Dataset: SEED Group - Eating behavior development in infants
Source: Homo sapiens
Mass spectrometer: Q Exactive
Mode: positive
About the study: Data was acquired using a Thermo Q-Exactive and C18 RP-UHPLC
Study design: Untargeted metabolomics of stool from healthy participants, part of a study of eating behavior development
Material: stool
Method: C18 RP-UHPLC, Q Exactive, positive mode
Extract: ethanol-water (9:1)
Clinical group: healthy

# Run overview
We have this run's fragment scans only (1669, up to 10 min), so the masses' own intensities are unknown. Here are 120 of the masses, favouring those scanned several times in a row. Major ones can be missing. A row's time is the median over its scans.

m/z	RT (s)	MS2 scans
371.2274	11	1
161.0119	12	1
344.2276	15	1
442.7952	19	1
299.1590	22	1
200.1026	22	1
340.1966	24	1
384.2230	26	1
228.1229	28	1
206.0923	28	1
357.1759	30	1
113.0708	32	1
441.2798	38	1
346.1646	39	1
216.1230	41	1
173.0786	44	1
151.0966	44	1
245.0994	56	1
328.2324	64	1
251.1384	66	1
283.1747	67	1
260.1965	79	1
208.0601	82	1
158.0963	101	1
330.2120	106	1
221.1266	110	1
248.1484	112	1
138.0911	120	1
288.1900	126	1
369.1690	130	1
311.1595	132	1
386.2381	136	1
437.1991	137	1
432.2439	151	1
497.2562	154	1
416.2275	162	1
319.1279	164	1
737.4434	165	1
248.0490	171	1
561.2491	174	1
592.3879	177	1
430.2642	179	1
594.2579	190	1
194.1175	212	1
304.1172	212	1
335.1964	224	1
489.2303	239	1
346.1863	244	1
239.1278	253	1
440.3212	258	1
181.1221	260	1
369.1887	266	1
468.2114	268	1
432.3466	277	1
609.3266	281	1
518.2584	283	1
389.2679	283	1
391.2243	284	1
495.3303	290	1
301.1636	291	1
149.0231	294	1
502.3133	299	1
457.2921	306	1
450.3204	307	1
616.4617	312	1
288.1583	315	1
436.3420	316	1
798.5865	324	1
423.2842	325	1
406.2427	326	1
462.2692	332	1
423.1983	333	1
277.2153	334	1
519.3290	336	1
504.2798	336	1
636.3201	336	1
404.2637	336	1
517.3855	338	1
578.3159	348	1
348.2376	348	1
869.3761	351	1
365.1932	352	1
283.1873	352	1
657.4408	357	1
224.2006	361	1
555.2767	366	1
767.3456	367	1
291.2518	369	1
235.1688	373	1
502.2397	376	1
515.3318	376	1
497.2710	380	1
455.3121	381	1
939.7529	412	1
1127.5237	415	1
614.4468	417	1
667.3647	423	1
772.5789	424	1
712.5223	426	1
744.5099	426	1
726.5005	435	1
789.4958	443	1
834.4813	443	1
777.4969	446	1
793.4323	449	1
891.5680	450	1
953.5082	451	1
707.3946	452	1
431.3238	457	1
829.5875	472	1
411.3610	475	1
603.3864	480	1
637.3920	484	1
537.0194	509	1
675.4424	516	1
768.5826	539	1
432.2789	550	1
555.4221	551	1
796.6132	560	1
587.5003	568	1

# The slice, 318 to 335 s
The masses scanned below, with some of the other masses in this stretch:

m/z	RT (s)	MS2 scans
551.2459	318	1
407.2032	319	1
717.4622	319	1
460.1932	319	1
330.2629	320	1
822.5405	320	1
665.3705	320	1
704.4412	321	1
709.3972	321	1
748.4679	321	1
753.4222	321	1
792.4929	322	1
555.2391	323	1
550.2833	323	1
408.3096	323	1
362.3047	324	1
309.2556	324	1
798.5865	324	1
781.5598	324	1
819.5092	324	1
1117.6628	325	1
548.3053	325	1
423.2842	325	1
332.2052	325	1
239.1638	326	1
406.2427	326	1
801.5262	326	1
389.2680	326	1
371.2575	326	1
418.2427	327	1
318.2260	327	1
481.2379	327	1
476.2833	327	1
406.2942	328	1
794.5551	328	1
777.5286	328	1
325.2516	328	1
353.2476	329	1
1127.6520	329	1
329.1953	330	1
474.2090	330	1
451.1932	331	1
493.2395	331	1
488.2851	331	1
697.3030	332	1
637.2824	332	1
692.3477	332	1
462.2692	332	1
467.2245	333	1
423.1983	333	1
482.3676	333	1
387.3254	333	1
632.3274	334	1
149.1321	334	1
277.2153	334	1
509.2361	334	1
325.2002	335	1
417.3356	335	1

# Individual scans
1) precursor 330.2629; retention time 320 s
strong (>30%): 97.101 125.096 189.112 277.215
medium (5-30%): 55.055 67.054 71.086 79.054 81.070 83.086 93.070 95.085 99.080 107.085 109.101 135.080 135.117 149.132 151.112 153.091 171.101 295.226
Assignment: C18H36NO4+; most likely C18H32O4 as [M+NH4]+. No structure assigned. Likely class: Fatty Acyls.
Fragment ions:
  55.055 C4H7+
  67.054 C5H7+
  71.086 C5H11+
  79.054 C6H7+
  81.070 C6H9+
  83.086 C6H11+
  93.070 C7H9+
  95.085 C7H11+
  97.101 C7H13+
  99.080 C6H11O+
  107.085 C8H11+
  109.101 C8H13+
  125.096 C8H13O+
  135.080 C9H11O+
  135.117 C10H15+
  149.132 C11H17+
  151.112 C10H15O+
  153.091 C9H13O2+
  171.101 C9H15O3+ loss of C9H21NO
  189.112 C9H17O4+ loss of C9H19N
  277.215 C18H29O2+ loss of 2 H2O + NH3
  295.226 C18H31O3+ loss of H2O + NH3

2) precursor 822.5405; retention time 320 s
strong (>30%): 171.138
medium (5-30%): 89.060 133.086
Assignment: Likely CCCCCCCC(=O)OCCOCCOCCOCCOCCOCCOCCOCCOCCOCCOCCOCCOCCOCCOCCO (C38H76O17, [M+NH4]+). Likely class: Fatty Acyls.
Fragment ions:
  89.060 C4H9O2+
  171.138 C10H19O2+
Structure candidates for C38H76O17 [M+NH4]+, most likely first:
  CCCCCCCC(=O)OCCOCCOCCOCCOCCOCCOCCOCCOCCOCCOCCOCCOCCOCCOCCO, p=73%
  CCCCC(CC)C(=O)OCCOCCOCCOCCOCCOCCOCCOCCOCCOCCOCCOCCOCCOCCOCCO, p=4%
  not listed, p=23%

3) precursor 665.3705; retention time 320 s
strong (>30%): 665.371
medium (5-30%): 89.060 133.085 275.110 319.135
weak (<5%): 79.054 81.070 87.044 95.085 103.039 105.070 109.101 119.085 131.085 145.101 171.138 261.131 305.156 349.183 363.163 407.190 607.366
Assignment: C30H58NaO14+; most likely C30H58O14 as [M+Na]+. No structure assigned.
Fragment ions:
  79.054 C6H7+
  81.070 C6H9+
  87.044 C4H7O2+
  89.060 C4H9O2+
  95.085 C7H11+
  103.039 C4H7O3+
  105.070 C8H9+
  109.101 C8H13+
  119.085 C9H11+
  131.085 C10H11+
  145.101 C11H13+
  171.138 C10H19O2+
  261.131 C10H22NaO6+
  275.110 C10H20NaO7+
  305.156 C12H26NaO7+
  319.135 C12H24NaO8+
  349.183 C14H30NaO8+
  665.371 precursor
Structure candidates for C30H58O14 [M+Na]+, most likely first:
  CCCCCCCC(=O)OCCOCCOCCOCCOCCOCCOCCOCCOCCOCCOCC(=O)O, p=32%
  CCCCC(CC)C(=O)OCCOCCOCCOCCOCCOCCOCCOCCOCCOCCOCC(=O)O, p=10%
  not listed, p=58%

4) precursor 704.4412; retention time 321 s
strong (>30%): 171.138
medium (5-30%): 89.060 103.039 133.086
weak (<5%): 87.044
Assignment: Tentatively CCCCCCCC(=O)OCCOCCOCCOCCOCCOCCOCCOCCOCCOCCOCCOCC(=O)O (C32H62O15, [M+NH4]+). Likely class: Carboxylic acids and derivatives.
Fragment ions:
  87.044 C4H7O2+
  89.060 C4H9O2+
  103.039 C4H7O3+
  171.138 C10H19O2+
Structure candidates for C32H62O15 [M+NH4]+, most likely first:
  CCCCCCCC(=O)OCCOCCOCCOCCOCCOCCOCCOCCOCCOCCOCCOCC(=O)O, p=54%
  CCCCCCCC(=O)OCCOC(=O)COCCOCCOCCOCCOCCOCCOCCOCCOCCOCCO (in silico), p=3%
  not listed, p=43%

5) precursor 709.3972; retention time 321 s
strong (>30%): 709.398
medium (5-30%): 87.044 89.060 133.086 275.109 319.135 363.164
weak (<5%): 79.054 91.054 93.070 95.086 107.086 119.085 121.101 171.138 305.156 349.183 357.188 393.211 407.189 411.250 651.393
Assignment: Appears at about the same time as scan 4, and together they fit one molecule, C32H62O15, as [M+NH4]+ there and [M+Na]+ here. The ion is then C32H62NaO15+.
Fragment ions:
  79.054 C6H7+
  87.044 C4H7O2+
  89.060 C4H9O2+
  91.054 C7H7+
  93.070 C7H9+
  95.086 C7H11+
  107.086 C8H11+
  119.085 C9H11+
  121.101 C9H13+
  171.138 C10H19O2+
  275.109 C10H20NaO7+
  305.156 C12H26NaO7+
  319.135 C12H24NaO8+
  349.183 C14H30NaO8+
  357.188 C16H30NaO7+
  709.398 precursor

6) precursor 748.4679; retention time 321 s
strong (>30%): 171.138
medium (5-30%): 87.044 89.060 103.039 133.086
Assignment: C34H70NO16+; most likely C34H66O16 as [M+NH4]+. No structure assigned. Likely class: Carboxylic acids and derivatives.
Fragment ions:
  87.044 C4H7O2+
  89.060 C4H9O2+
  103.039 C4H7O3+
  171.138 C10H19O2+
Structure candidates for C34H66O16 [M+NH4]+, most likely first:
  CCCCCCCC(=O)OCCOCCOCCOCCOCCOCCOCCOCCOCCOCCOCCOCCOCC(=O)O, p=46%
  not listed, p=54%

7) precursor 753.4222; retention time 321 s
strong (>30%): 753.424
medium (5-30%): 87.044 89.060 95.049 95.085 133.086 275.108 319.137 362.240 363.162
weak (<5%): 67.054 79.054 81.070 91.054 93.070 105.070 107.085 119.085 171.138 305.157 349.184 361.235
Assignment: Elutes with scan 6, and the two masses fit one molecule, C34H66O16, as [M+NH4]+ there and [M+Na]+ here. Tentatively CCCCCCCC(=O)OCCOCCOCCOCCOCCOCCOCCOCCOCCOCCOCCOCCOCC(=O)O or a related isomer (C34H66O16, [M+Na]+).
Fragment ions:
  67.054 C5H7+
  79.054 C6H7+
  81.070 C6H9+
  87.044 C4H7O2+
  89.060 C4H9O2+
  91.054 C7H7+
  93.070 C7H9+
  95.049 C6H7O+
  95.085 C7H11+
  105.070 C8H9+
  107.085 C8H11+
  119.085 C9H11+
  171.138 C10H19O2+
  305.157 C12H26NaO7+
  363.162 C14H28NaO9+
  753.424 precursor
Structure candidates for C34H66O16 [M+Na]+, most likely first:
  CCCCCCCC(=O)OCCOCCOCCOCCOCCOCCOCCOCCOCCOCCOCCOCCOCC(=O)O, p=41%
  CCCCC(CC)C(=O)OCCOCCOCCOCCOCCOCCOCCOCCOCCOCCOCCOCCOCC(=O)O, p=9%
  not listed, p=50%

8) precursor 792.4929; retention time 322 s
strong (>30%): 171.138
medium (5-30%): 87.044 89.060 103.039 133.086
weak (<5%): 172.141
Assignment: C36H74NO17+; most likely C36H70O17 as [M+NH4]+. No structure assigned. Likely class: Carboxylic acids and derivatives.
Fragment ions:
  87.044 C4H7O2+
  89.060 C4H9O2+
  103.039 C4H7O3+
  171.138 C10H19O2+

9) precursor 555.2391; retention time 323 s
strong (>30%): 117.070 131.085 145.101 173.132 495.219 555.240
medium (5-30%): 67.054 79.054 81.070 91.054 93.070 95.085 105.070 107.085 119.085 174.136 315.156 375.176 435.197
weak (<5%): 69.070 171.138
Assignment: C25H40NaO12+; most likely C25H40O12 as [M+Na]+. No structure assigned. Another ion of the same compound would help confirm this.
Fragment ions:
  67.054 C5H7+
  69.070 C5H9+
  79.054 C6H7+
  81.070 C6H9+
  91.054 C7H7+
  93.070 C7H9+
  95.085 C7H11+
  105.070 C8H9+
  107.085 C8H11+
  117.070 C9H9+
  119.085 C9H11+
  131.085 C10H11+
  145.101 C11H13+
  171.138 C10H19O2+
  173.132 C13H17+
  315.156 C17H24NaO4+
  375.176 C19H28NaO6+ loss of C6H12O6
  435.197 C21H32NaO8+ loss of C4H8O4
  495.219 C23H36NaO10+ loss of C2H4O2
  555.240 precursor

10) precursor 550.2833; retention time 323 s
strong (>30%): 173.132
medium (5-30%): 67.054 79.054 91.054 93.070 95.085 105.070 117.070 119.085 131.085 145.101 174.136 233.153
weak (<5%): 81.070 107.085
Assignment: Elutes with scan 9, and together they fit one molecule, C25H40O12, as [M+Na]+ there and [M+NH4]+ here. So this ion is probably C25H44NO12+.
Fragment ions:
  67.054 C5H7+
  79.054 C6H7+
  81.070 C6H9+
  91.054 C7H7+
  93.070 C7H9+
  95.085 C7H11+
  105.070 C8H9+
  107.085 C8H11+
  117.070 C9H9+
  119.085 C9H11+
  131.085 C10H11+
  145.101 C11H13+
  173.132 C13H17+
  233.153 C15H21O2+

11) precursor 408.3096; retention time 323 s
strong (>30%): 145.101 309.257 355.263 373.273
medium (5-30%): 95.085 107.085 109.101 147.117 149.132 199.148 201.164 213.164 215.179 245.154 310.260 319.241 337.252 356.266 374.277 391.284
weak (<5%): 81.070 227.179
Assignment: Formula C24H38O4, ion [M+NH4]+. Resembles 12-Ketolithocholic acid (CC(CCC(=O)O)C1CCC2C3CCC4CC(O)CCC4(C)C3CC(=O)C12C) but not peak for peak; possibly an isomer. Compound class: Steroids and steroid derivatives.
Fragment ions:
  81.070 C6H9+
  95.085 C7H11+
  107.085 C8H11+
  109.101 C8H13+
  145.101 C11H13+
  147.117 C11H15+
  149.132 C11H17+
  199.148 C15H19+
  201.164 C15H21+
  213.164 C16H21+
  215.179 C16H23+ loss of C8H19NO4
  309.257 C23H33+
  337.252 C24H33O+
  355.263 C24H35O2+ loss of 2 H2O + NH3
  373.273 C24H37O3+ loss of H2O + NH3
  391.284 C24H39O4+ loss of NH3

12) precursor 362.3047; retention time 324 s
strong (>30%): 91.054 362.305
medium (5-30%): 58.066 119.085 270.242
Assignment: Composition C23H40NO2+; not identified further.
Fragment ions:
  58.066 C3H8N+
  91.054 C7H7+
  119.085 C9H11+
  270.242 C16H32NO2+ loss of C7H8
  362.305 precursor

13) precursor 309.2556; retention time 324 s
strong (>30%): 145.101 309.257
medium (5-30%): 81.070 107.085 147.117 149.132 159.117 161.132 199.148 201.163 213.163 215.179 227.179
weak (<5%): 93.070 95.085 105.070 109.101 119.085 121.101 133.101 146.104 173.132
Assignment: Composition C23H33+; not identified further. Possibly formed in the source.
Fragment ions:
  81.070 C6H9+
  93.070 C7H9+
  95.085 C7H11+
  105.070 C8H9+
  107.085 C8H11+
  109.101 C8H13+
  119.085 C9H11+ loss of C14H22
  121.101 C9H13+ loss of C14H20
  145.101 C11H13+ loss of C12H20
  147.117 C11H15+ loss of C12H18
  149.132 C11H17+ loss of C12H16
  159.117 C12H15+ loss of C11H18
  161.132 C12H17+ loss of C11H16
  173.132 C13H17+ loss of C10H16
  199.148 C15H19+ loss of C8H14
  201.163 C15H21+ loss of C8H12
  213.163 C16H21+ loss of C7H12
  215.179 C16H23+ loss of C7H10
  227.179 C17H23+ loss of C6H10
  309.257 precursor

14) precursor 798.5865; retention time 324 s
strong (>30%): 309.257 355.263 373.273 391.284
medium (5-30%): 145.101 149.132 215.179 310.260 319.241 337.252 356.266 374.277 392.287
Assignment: Elutes with scan 11, and together they fit one molecule, C24H38O4, as [M+NH4]+ there and [2M+NH4]+ here. [2M+NH4]+ of C24H38O4; probably 12-Ketolithocholic acid, CC(CCC(=O)O)C1CCC2C3CCC4CC(O)CCC4(C)C3CC(=O)C12C or a near isomer. Likely class: Steroids and steroid derivatives. Another ion of the same compound would help confirm this.
Fragment ions:
  145.101 C11H13+
  149.132 C11H17+
  215.179 C16H23+
  309.257 C23H33+
  319.241 C24H31+
  337.252 C24H33O+
  355.263 C24H35O2+
  373.273 C24H37O3+
  391.284 C24H39O4+

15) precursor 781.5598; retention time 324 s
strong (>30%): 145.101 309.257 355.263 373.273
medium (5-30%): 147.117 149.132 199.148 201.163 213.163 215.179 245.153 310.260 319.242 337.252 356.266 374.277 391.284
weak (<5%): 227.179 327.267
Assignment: Comes out with scan 14, and the two masses fit one molecule, C24H38O4, as [2M+NH4]+ there and [2M+H]+ here. That would make the ion C48H77O8+.
Fragment ions:
  145.101 C11H13+
  147.117 C11H15+
  149.132 C11H17+
  199.148 C15H19+
  201.163 C15H21+
  213.163 C16H21+
  215.179 C16H23+
  227.179 C17H23+
  245.153 C16H21O2+
  309.257 C23H33+
  319.242 C24H31+
  327.267 C23H35O+
  337.252 C24H33O+
  355.263 C24H35O2+
  373.273 C24H37O3+
  391.284 C24H39O4+

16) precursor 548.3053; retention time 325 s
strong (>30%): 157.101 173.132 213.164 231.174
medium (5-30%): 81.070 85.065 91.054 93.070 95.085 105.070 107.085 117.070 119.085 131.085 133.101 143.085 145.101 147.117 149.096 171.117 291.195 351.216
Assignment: C26H46NO11+; most likely C26H42O11 as [M+NH4]+. No structure assigned.
Fragment ions:
  81.070 C6H9+
  85.065 C5H9O+
  91.054 C7H7+
  93.070 C7H9+
  95.085 C7H11+
  105.070 C8H9+
  107.085 C8H11+
  117.070 C9H9+
  119.085 C9H11+
  131.085 C10H11+
  143.085 C11H11+
  145.101 C11H13+
  147.117 C11H15+
  149.096 C10H13O+
  157.101 C12H13+
  171.117 C13H15+
  173.132 C13H17+
  213.164 C16H21+
  231.174 C16H23O+
  291.195 C18H27O3+
  351.216 C20H31O5+ loss of C6H15NO6

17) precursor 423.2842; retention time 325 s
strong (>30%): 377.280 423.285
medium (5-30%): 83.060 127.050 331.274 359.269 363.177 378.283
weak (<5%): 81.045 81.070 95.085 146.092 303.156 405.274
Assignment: C23H39N2O5+; most likely C23H38N2O5 as [M+H]+. No structure assigned.
Fragment ions:
  81.045 C4H5N2+
  81.070 C6H9+
  83.060 C4H7N2+
  95.085 C7H11+
  127.050 C5H7N2O2+
  331.274 C21H35N2O+ loss of C2H4O4
  359.269 C22H35N2O2+ loss of CH2O2 + H2O
  377.280 C22H37N2O3+ loss of CH2O2
  405.274 C23H37N2O4+ loss of H2O
  423.285 precursor

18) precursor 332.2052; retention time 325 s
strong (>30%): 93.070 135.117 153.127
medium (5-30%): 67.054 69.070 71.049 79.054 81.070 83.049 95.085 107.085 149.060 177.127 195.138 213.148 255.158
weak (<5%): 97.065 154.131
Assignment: C16H30NO6+; most likely C16H26O6 as [M+NH4]+. No structure assigned.
Fragment ions:
  67.054 C5H7+
  69.070 C5H9+
  71.049 C4H7O+
  79.054 C6H7+
  81.070 C6H9+
  83.049 C5H7O+
  93.070 C7H9+
  95.085 C7H11+
  97.065 C6H9O+
  107.085 C8H11+
  135.117 C10H15+ loss of C6H15NO6
  149.060 C9H9O2+
  153.127 C10H17O+ loss of C6H13NO5
  177.127 C12H17O+
  195.138 C12H19O2+ loss of C4H11NO4
  213.148 C12H21O3+ loss of C4H9NO3
  255.158 C14H23O4+ loss of C2H7NO2

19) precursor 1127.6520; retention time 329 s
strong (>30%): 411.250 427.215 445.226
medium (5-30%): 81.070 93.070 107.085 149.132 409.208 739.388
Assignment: Small ions: 149.132 C11H17+, 107.085 C8H11+, 93.070 C7H9+, 81.070 C6H9+. Formula: undetermined. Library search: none.

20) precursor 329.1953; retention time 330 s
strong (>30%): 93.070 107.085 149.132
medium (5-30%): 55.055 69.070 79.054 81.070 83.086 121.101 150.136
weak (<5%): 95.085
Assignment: C17H29O6+; most likely C17H28O6 as [M+H]+. No structure assigned. Likely class: Carboxylic acids and derivatives.
Fragment ions:
  55.055 C4H7+
  69.070 C5H9+
  79.054 C6H7+
  81.070 C6H9+
  83.086 C6H11+
  93.070 C7H9+
  95.085 C7H11+
  107.085 C8H11+
  121.101 C9H13+
  149.132 C11H17+ loss of C6H12O6

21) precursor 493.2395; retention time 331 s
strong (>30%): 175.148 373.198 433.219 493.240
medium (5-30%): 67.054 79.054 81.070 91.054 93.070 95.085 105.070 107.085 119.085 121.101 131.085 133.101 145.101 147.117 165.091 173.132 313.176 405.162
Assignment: C24H38NaO9+; most likely C24H38O9 as [M+Na]+. No structure assigned.
Fragment ions:
  67.054 C5H7+
  79.054 C6H7+
  81.070 C6H9+
  91.054 C7H7+
  93.070 C7H9+
  95.085 C7H11+
  105.070 C8H9+
  107.085 C8H11+
  119.085 C9H11+
  121.101 C9H13+
  131.085 C10H11+
  145.101 C11H13+
  147.117 C11H15+
  165.091 C10H13O2+
  173.132 C13H17+
  175.148 C13H19+
  313.176 C18H26NaO3+ loss of C6H12O6
  373.198 C20H30NaO5+ loss of C4H8O4
  433.219 C22H34NaO7+ loss of C2H4O2
  493.240 precursor

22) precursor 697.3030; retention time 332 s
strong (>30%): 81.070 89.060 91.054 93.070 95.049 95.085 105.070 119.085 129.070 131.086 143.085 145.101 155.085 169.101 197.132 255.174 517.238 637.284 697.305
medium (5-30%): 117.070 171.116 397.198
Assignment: Precursor loses C2H4O2 to 637.284, C6H12O6 to 517.238. Small ions: 171.116 C13H15+, 169.101 C13H13+, 155.085 C12H11+, 145.101 C11H13+, 143.085 C11H11+, 131.086 C10H11+, 129.070 C10H9+, 119.085 C9H11+, 117.070 C9H9+, 105.070 C8H9+, 95.085 C7H11+, 93.070 C7H9+, 91.054 C7H7+, 89.060 C4H9O2+, 81.070 C6H9+. Possible markers: 91.054 (benzyl or tropylium), 89.060 (polyethylene glycol unit). Formula candidates: C27H54O18P+, score 0.49; C29H49N2O17+, score 0.49. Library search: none.

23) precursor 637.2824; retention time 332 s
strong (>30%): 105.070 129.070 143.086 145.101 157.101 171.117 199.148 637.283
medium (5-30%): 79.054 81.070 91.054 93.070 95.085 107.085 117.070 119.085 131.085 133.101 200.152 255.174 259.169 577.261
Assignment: Ion formula probably C30H46NaO13+.
Fragment ions:
  79.054 C6H7+
  81.070 C6H9+
  91.054 C7H7+
  93.070 C7H9+
  95.085 C7H11+
  105.070 C8H9+
  107.085 C8H11+
  117.070 C9H9+
  119.085 C9H11+
  129.070 C10H9+
  131.085 C10H11+
  143.086 C11H11+
  145.101 C11H13+
  157.101 C12H13+
  171.117 C13H15+
  199.148 C15H19+
  255.174 C18H23O+
  259.169 C17H23O2+
  577.261 C28H42NaO11+ loss of C2H4O2
  637.283 precursor

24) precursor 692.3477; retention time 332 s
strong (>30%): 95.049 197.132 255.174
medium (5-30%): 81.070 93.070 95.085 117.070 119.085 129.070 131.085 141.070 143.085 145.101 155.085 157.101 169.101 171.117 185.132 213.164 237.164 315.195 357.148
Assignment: Small ions: 171.117 C13H15+, 169.101 C13H13+, 157.101 C12H13+, 155.085 C12H11+, 145.101 C11H13+, 143.085 C11H11+, 141.070 C11H9+, 131.085 C10H11+, 129.070 C10H9+, 119.085 C9H11+, 117.070 C9H9+, 95.085 C7H11+, 93.070 C7H9+, 81.070 C6H9+. Formula candidates: C32H54NO15+, score 0.46. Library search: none.

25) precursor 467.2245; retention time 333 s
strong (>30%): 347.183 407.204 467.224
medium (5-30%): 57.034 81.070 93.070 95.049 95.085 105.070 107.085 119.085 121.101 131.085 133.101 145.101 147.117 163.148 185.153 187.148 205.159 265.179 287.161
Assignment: C22H36NaO9+; most likely C22H36O9 as [M+Na]+. No structure assigned.
Fragment ions:
  57.034 C3H5O+
  81.070 C6H9+
  93.070 C7H9+
  95.049 C6H7O+
  95.085 C7H11+
  105.070 C8H9+
  107.085 C8H11+
  119.085 C9H11+
  121.101 C9H13+
  131.085 C10H11+
  145.101 C11H13+
  147.117 C11H15+
  163.148 C12H19+
  185.153 C11H21O2+
  187.148 C14H19+
  205.159 C14H21O+
  265.179 C16H25O3+
  287.161 C16H24NaO3+ loss of C6H12O6
  347.183 C18H28NaO5+ loss of C4H8O4
  407.204 C20H32NaO7+ loss of C2H4O2
  467.224 precursor

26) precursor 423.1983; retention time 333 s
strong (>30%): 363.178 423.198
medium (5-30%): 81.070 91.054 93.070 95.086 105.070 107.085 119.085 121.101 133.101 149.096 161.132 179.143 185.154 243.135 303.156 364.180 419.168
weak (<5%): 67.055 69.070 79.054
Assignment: Ion formula probably C22H31O8+. Possibly formed in the source.
Fragment ions:
  67.055 C5H7+
  69.070 C5H9+
  79.054 C6H7+
  81.070 C6H9+
  91.054 C7H7+
  93.070 C7H9+
  95.086 C7H11+
  105.070 C8H9+
  107.085 C8H11+
  119.085 C9H11+
  121.101 C9H13+
  149.096 C10H13O+
  161.132 C12H17+
  179.143 C12H19O+
  185.154 C11H21O2+
  423.198 precursor

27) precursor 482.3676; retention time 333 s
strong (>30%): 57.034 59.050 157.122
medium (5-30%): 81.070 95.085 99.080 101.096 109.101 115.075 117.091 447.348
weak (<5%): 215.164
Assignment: C24H52NO8+; most likely C24H48O8 as [M+NH4]+. No structure assigned.
Fragment ions:
  57.034 C3H5O+
  59.050 C3H7O+
  81.070 C6H9+
  95.085 C7H11+
  99.080 C6H11O+
  101.096 C6H13O+
  109.101 C8H13+
  115.075 C6H11O2+
  117.091 C6H13O2+
  157.122 C9H17O2+
  215.164 C12H23O3+
Structure candidates for C24H48O8 [M+NH4]+, most likely first:
  C=CCOCC(C)OCC(C)OCC(C)OCC(C)OCC(C)OCC(C)OCC(C)O (in silico), p=10%
  1,5,9,13,17,21,25,29-octaoxacyclodotriacontane, C1COCCCOCCCOCCCOCCCOCCCOCCCOCCCOC1, p=8%
  not listed, p=82%

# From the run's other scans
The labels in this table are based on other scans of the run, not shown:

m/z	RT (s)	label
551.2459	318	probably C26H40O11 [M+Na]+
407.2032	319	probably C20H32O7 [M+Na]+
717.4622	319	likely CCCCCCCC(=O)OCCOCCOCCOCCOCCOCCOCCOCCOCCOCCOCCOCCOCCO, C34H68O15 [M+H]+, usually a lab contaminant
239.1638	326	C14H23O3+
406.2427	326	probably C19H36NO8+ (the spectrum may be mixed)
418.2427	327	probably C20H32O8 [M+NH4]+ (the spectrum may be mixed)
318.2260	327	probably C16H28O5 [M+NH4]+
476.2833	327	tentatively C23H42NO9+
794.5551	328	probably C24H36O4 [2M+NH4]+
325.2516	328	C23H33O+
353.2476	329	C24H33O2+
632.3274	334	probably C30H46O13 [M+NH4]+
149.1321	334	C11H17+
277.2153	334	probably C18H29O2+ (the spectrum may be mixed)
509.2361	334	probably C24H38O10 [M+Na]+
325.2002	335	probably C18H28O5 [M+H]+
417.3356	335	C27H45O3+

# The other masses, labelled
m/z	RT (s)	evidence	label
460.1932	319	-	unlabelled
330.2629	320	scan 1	probably C18H32O4 [M+NH4]+
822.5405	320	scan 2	likely CCCCCCCC(=O)OCCOCCOCCOCCOCCOCCOCCOCCOCCOCCOCCOCCOCCOCCOCCO, C38H76O17 [M+NH4]+, usually a lab contaminant
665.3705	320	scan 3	probably C30H58O14 [M+Na]+
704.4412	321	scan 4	tentatively CCCCCCCC(=O)OCCOCCOCCOCCOCCOCCOCCOCCOCCOCCOCCOCC(=O)O, C32H62O15 [M+NH4]+, usually a lab contaminant
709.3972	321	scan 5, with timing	probably [M+Na]+ of the molecule that gives 704.4412 (C32H62O15), usually a lab contaminant
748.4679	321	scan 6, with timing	probably [M+NH4]+ of the molecule that gives 753.4222 (C34H66O16), usually a lab contaminant
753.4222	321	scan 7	tentatively CCCCCCCC(=O)OCCOCCOCCOCCOCCOCCOCCOCCOCCOCCOCCOCCOCC(=O)O or an isomer, C34H66O16 [M+Na]+, usually a lab contaminant
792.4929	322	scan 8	probably C36H70O17 [M+NH4]+
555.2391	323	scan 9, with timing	probably [M+Na]+ of the molecule that gives 550.2833 (C25H40O12)
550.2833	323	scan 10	probably C25H40O12 [M+NH4]+
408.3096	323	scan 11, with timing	probably [M+NH4]+ of the molecule that gives 798.5865 (likely 12-Ketolithocholic acid or an isomer)
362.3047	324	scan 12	C23H40NO2+
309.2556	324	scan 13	probably C23H33+
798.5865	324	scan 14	likely 12-Ketolithocholic acid or an isomer, C24H38O4 [2M+NH4]+
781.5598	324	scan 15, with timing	probably [2M+H]+ of the molecule that gives 798.5865 (likely 12-Ketolithocholic acid or an isomer)
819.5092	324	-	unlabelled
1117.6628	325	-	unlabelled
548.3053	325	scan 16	probably C26H42O11 [M+NH4]+
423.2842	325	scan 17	probably C23H38N2O5 [M+H]+
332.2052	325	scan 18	probably C16H26O6 [M+NH4]+
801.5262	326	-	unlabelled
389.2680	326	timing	probably [M+H]+ of the molecule that gives 794.5551 (C24H36O4)
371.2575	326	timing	probably [M+H-H2O]+ of the molecule that gives 794.5551 (C24H36O4)
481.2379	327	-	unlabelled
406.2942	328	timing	probably [M+NH4]+ of the molecule that gives 794.5551 (C24H36O4)
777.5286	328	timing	probably [2M+H]+ of the molecule that gives 794.5551 (C24H36O4)
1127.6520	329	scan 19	unlabelled
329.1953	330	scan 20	probably C17H28O6 [M+H]+
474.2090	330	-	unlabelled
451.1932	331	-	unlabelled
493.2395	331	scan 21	probably C24H38O9 [M+Na]+
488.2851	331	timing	probably [M+NH4]+ of the molecule that gives 493.2395 (C24H38O9)
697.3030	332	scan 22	unlabelled
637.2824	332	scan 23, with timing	probably [M+Na]+ of the molecule that gives 632.3274 (C30H46O13)
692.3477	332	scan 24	unlabelled
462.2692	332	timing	probably [M+NH4]+ of the molecule that gives 467.2245 (C22H36O9)
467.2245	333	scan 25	probably C22H36O9 [M+Na]+
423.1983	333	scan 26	tentatively C22H31O8+
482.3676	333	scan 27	probably C24H48O8 [M+NH4]+
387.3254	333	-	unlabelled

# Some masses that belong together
- At 321 s, 2 masses probably come from one molecule, tentatively CCCCCCCC(=O)OCCOCCOCCOCCOCCOCCOCCOCCOCCOCCOCCOCC(=O)O (C32H62O15), usually a lab contaminant: 704.4412 [M+NH4]+ and 709.3972 [M+Na]+.
- At 321 s, 2 masses probably come from one molecule, tentatively CCCCCCCC(=O)OCCOCCOCCOCCOCCOCCOCCOCCOCCOCCOCCOCCOCC(=O)O or an isomer (C34H66O16), usually a lab contaminant: 753.4222 [M+Na]+ and 748.4679 [M+NH4]+.
- At 323 s, 2 masses probably come from one molecule, C25H40O12: 550.2833 [M+NH4]+ and 555.2391 [M+Na]+.
- At 324 s, 3 masses probably come from one molecule, likely 12-Ketolithocholic acid or an isomer (C24H38O4): 798.5865 [2M+NH4]+, 408.3096 [M+NH4]+ and 781.5598 [2M+H]+.
- At 328 s, 5 masses probably come from one molecule, C24H36O4: 794.5551 [2M+NH4]+, 389.2680 [M+H]+, 406.2942 [M+NH4]+, 371.2575 [M+H-H2O]+ and 777.5286 [2M+H]+.
- At 331 s, 2 masses probably come from one molecule, C24H38O9: 493.2395 [M+Na]+ and 488.2851 [M+NH4]+.
- At 333 s, 2 masses probably come from one molecule, C22H36O9: 467.2245 [M+Na]+ and 462.2692 [M+NH4]+.
- At 334 s, 2 masses probably come from one molecule, C30H46O13: 632.3274 [M+NH4]+ and 637.2824 [M+Na]+.